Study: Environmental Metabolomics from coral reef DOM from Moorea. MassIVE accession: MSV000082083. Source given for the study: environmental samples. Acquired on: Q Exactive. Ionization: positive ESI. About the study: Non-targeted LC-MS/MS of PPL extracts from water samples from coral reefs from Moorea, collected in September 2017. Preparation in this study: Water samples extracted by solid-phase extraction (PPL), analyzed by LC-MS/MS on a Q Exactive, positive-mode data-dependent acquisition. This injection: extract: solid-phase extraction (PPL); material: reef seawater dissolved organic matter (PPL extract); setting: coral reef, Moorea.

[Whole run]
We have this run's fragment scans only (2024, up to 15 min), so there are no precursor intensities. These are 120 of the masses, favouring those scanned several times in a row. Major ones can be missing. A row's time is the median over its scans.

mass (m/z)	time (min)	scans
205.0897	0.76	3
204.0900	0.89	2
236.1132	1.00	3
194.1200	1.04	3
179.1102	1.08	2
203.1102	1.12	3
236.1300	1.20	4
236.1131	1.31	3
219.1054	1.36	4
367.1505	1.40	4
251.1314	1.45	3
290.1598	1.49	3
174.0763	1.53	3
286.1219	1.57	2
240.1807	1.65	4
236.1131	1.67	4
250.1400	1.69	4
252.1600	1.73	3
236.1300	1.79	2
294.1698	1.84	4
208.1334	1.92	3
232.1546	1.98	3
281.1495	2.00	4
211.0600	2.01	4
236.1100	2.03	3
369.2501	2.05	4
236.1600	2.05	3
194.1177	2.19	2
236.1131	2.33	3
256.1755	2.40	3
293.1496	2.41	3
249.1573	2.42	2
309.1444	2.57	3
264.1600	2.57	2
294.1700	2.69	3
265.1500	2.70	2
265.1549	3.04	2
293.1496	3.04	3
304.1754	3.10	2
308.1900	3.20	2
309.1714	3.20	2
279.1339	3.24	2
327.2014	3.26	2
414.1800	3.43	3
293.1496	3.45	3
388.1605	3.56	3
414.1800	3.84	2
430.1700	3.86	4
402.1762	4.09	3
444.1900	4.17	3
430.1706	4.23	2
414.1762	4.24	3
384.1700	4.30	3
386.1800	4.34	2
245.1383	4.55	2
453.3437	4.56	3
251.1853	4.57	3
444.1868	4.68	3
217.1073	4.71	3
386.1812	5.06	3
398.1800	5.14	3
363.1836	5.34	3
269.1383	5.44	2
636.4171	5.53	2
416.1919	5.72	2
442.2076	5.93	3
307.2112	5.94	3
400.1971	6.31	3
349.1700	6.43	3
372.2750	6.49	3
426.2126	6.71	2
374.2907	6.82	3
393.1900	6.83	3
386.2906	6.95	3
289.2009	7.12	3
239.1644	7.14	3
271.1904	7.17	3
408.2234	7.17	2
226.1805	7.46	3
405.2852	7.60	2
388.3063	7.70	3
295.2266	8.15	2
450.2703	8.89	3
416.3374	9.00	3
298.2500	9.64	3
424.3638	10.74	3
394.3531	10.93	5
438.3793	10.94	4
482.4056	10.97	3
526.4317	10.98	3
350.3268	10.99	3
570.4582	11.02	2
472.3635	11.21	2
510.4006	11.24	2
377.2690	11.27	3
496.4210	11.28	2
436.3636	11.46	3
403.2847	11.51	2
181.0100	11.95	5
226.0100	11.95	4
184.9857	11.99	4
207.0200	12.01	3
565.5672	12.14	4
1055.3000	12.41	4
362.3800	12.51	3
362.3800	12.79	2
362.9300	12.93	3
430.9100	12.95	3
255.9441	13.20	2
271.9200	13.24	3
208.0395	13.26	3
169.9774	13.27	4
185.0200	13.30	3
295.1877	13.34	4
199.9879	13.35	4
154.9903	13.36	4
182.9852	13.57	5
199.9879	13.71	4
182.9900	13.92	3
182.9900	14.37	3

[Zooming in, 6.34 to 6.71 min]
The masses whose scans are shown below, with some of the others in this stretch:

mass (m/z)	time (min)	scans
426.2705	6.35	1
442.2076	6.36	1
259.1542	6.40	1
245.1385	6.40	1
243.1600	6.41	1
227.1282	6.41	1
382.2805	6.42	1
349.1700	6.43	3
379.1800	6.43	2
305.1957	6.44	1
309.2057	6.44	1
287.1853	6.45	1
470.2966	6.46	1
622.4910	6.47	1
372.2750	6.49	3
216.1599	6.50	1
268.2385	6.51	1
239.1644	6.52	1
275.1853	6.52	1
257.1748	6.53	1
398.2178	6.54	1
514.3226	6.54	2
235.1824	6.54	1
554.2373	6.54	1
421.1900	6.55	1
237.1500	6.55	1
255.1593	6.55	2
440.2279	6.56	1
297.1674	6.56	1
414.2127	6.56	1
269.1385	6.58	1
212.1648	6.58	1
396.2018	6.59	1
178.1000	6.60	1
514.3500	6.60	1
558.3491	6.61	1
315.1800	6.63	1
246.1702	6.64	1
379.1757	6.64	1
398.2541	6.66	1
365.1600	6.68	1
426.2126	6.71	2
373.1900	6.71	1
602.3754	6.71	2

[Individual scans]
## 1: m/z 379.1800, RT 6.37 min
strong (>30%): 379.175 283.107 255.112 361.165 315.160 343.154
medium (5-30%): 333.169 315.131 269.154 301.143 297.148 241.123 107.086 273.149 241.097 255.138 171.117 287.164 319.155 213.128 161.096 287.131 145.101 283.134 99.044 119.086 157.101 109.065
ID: Probably not a sample metabolite as such: calcium adduct ion, CaC16H34NO4Cl+. Confidence 0.50.

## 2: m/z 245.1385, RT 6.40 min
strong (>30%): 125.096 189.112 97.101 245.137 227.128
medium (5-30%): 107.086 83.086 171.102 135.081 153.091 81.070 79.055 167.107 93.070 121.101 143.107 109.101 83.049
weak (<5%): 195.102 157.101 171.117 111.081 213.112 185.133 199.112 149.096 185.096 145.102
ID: Level 3: related to the [M+H]+ ion of Diethyl 2-methyl-3-oxosuccinate, CCOC(=O)C(=O)C(C)C(=O)OCC, with +C3H6 (+42.0470 Da). So [M+H]+ of C12H20O5. The link is tentative.

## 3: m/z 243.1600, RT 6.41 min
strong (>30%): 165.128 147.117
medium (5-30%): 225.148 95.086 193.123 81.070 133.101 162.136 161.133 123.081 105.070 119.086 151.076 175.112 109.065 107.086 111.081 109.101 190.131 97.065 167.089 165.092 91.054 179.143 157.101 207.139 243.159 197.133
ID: Ion C13H23O4+, likely [M+H]+ of C13H22O4; structure open. Confidence 0.79.

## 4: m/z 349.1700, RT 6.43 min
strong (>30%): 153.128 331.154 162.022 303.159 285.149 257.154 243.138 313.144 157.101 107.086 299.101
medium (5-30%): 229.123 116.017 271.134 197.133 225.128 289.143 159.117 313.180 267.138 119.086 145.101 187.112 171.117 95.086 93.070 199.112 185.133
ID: Fragments with one fitting formula: 159.117 C12H15+, 157.101 C12H13+, 153.128 C10H17O+, 119.086 C9H11+, 107.086 C8H11+.

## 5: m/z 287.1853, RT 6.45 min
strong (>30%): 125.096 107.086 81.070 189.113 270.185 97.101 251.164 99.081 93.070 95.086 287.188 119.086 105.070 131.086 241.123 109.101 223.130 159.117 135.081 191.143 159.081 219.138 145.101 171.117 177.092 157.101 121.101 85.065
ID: Ion C15H27O5+, likely [M+H]+ of C15H26O5; structure open. Confidence 0.82.

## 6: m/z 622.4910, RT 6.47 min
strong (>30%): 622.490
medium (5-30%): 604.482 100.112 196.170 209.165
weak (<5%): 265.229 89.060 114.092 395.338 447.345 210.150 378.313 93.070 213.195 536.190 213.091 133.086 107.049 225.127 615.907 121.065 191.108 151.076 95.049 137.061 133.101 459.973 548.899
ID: Neutral losses: H2O to 604.482. Fragments with one fitting formula: 133.086 C6H13O3+, 114.092 C6H12NO+, 100.112 C6H14N+, 93.070 C7H9+, 89.060 C4H9O2+. Commonly read as 89.060 (polyethylene glycol unit), though other structures fit.

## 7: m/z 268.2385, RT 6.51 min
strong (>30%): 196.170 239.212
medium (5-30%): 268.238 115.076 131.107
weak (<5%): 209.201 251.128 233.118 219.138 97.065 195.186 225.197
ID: Ranked ion formulas (unconfirmed): C15H30N3O+ 0.37.

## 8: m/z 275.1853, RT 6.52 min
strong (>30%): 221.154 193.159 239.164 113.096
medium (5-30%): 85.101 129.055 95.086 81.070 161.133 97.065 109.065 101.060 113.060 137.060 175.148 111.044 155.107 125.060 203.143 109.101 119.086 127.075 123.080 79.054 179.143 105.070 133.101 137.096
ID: Ion C14H27O5+, likely [M+H]+ of C14H26O5; structure open. Confidence 0.99.

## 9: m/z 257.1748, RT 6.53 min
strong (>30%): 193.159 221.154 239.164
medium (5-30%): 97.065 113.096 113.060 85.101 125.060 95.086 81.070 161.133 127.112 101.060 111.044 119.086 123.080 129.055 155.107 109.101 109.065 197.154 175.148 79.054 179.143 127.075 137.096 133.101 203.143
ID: Comes out with scan 8, and the two masses fit one molecule, C14H26O5, as [M+H]+ there and [M+H-H2O]+ here. So this ion is probably C14H25O4+.

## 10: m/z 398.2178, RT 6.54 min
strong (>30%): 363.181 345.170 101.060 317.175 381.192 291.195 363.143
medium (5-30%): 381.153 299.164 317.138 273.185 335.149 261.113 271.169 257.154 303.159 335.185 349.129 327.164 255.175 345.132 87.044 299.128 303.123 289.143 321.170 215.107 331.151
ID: Ion C20H32NO7+, likely [M+NH4]+ of C20H28O7; structure open. Confidence 0.95.

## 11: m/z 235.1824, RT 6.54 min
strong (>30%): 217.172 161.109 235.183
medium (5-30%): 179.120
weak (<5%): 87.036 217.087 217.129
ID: Ion C12H28O2P+, likely [M+H]+ of C12H27O2P; structure open. Confidence 0.82.

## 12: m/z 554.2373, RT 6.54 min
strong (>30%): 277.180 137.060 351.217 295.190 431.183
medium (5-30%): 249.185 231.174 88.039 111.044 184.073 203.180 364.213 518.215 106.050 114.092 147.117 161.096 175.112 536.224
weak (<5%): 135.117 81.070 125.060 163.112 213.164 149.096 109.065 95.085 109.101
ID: Ranked ion formulas (unconfirmed): C23H41NO12P+ 0.77. Top candidate: [M+H]+ of C23H40NO12P. Fragments with one fitting formula: 137.060 C8H9O2+, 114.092 C6H12NO+, 111.044 C6H7O2+, 106.050 C3H8NO3+, 88.039 C3H6NO2+.

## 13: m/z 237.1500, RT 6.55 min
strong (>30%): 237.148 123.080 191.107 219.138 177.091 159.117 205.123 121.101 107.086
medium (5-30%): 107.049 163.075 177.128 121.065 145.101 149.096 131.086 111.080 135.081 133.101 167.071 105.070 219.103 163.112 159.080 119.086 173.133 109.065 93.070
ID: Ion C14H21O3+, likely [M+H]+ of C14H20O3; structure open. Confidence 0.85.

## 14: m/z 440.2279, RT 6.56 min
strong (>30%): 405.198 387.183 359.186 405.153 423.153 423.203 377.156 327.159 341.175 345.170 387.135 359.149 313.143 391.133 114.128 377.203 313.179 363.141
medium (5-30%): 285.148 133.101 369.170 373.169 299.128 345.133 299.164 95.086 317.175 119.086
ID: The ion is C22H34NO8+. Confidence 1.00.

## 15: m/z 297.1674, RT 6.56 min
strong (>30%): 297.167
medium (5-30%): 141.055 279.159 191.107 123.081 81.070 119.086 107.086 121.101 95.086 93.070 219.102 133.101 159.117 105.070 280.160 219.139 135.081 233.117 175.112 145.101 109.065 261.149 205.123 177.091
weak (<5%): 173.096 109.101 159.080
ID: Elutes with scan 8, and the two masses fit one molecule, C14H26O5, as [M+H]+ there and [M+Na]+ here. So this ion is probably C14H26NaO5+.

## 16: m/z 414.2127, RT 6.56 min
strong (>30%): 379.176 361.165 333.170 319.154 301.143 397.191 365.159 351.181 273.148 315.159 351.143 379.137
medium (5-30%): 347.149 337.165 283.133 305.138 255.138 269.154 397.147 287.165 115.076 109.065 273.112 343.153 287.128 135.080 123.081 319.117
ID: Ion C20H32NO8+, likely [M+NH4]+ of C20H28O8; structure open. Confidence 0.97.

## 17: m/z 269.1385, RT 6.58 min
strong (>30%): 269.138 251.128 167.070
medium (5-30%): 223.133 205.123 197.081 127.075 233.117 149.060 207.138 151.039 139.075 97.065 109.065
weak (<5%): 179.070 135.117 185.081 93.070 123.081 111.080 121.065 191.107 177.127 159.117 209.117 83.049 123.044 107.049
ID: Ion C14H21O5+, likely [M+H]+ of C14H20O5; structure open. Confidence 0.86.

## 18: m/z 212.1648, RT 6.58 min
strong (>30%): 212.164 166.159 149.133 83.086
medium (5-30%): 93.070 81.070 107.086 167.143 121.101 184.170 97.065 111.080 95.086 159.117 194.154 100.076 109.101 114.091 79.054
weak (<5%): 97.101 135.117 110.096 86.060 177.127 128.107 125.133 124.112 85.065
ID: The ion is C12H22NO2+. Confidence 1.00.

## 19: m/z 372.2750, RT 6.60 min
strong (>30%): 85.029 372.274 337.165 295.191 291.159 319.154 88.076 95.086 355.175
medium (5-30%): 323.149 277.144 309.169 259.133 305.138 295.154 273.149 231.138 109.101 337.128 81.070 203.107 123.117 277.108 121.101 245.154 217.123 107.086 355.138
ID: Tentatively the lipid CAR 13:1;O (C20H37NO5, [M+H]+).

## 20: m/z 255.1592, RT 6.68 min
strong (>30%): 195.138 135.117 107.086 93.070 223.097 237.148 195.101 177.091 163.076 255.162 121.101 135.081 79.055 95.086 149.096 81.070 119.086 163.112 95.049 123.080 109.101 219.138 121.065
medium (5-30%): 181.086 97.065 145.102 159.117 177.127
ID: Ion C14H23O4+, likely [M+H]+ of C14H22O4; structure open. Confidence 0.87.

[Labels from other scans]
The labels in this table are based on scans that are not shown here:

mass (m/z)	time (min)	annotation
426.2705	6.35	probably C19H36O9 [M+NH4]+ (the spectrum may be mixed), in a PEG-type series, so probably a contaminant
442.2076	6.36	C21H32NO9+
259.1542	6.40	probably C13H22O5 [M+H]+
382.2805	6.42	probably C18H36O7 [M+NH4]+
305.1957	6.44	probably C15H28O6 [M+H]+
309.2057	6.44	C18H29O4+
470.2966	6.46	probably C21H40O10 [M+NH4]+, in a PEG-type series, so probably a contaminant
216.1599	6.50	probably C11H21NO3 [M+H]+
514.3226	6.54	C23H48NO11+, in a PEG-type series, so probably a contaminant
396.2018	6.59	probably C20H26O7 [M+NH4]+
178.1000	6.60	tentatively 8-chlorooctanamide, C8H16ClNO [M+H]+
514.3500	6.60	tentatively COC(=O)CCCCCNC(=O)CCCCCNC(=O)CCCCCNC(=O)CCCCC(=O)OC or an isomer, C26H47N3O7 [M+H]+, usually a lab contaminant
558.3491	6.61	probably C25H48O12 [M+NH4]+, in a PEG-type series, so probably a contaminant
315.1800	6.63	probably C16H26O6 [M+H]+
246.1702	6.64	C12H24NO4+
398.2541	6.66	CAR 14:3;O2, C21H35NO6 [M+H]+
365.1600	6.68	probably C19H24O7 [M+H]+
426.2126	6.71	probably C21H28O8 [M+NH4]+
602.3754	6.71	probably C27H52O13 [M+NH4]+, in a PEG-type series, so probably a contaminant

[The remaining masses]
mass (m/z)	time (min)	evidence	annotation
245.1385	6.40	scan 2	probably C12H20O5 [M+H]+
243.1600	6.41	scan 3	probably C13H22O4 [M+H]+
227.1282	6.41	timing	probably [M+H-H2O]+ of the molecule that gives 245.1385 (C12H20O5)
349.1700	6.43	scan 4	unassigned
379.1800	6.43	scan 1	probably a calcium adduct ion
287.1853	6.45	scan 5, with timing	probably [M+H-H2O]+ of the molecule that gives 305.1957 (C15H28O6)
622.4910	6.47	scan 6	unassigned
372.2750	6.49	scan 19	tentatively CAR 13:1;O, C20H37NO5 [M+H]+
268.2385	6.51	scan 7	unassigned
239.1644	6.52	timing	probably [M+H-2H2O]+ of the molecule that gives 275.1853 (C14H26O5)
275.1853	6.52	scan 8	probably C14H26O5 [M+H]+
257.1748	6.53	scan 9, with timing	probably [M+H-H2O]+ of the molecule that gives 275.1853 (C14H26O5)
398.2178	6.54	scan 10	probably C20H28O7 [M+NH4]+
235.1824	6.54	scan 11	probably C12H27O2P [M+H]+
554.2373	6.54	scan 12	unassigned
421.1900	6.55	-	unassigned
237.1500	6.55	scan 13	probably C14H20O3 [M+H]+
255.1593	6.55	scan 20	probably C14H22O4 [M+H]+
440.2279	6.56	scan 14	C22H34NO8+
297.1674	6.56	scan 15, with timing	probably [M+Na]+ of the molecule that gives 275.1853 (C14H26O5)
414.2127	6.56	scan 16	probably C20H28O8 [M+NH4]+
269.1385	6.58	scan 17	probably C14H20O5 [M+H]+
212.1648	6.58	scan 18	C12H22NO2+
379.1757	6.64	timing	probably [M+H-H2O]+ of the molecule that gives 414.2127 (C20H28O8)
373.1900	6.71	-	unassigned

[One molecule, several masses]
- At 6.40 min, 2 masses probably come from one molecule, C12H20O5: 245.1385 [M+H]+ and 227.1282 [M+H-H2O]+.
- At 6.44 min, 2 masses probably come from one molecule, C15H28O6: 305.1957 [M+H]+ and 287.1853 [M+H-H2O]+.
- At 6.52 min, 4 masses probably come from one molecule, C14H26O5: 275.1853 [M+H]+, 297.1674 [M+Na]+, 257.1748 [M+H-H2O]+ and 239.1644 [M+H-2H2O]+.
- At 6.56 min, 2 masses probably come from one molecule, C20H28O8: 414.2127 [M+NH4]+ and 379.1757 [M+H-H2O]+.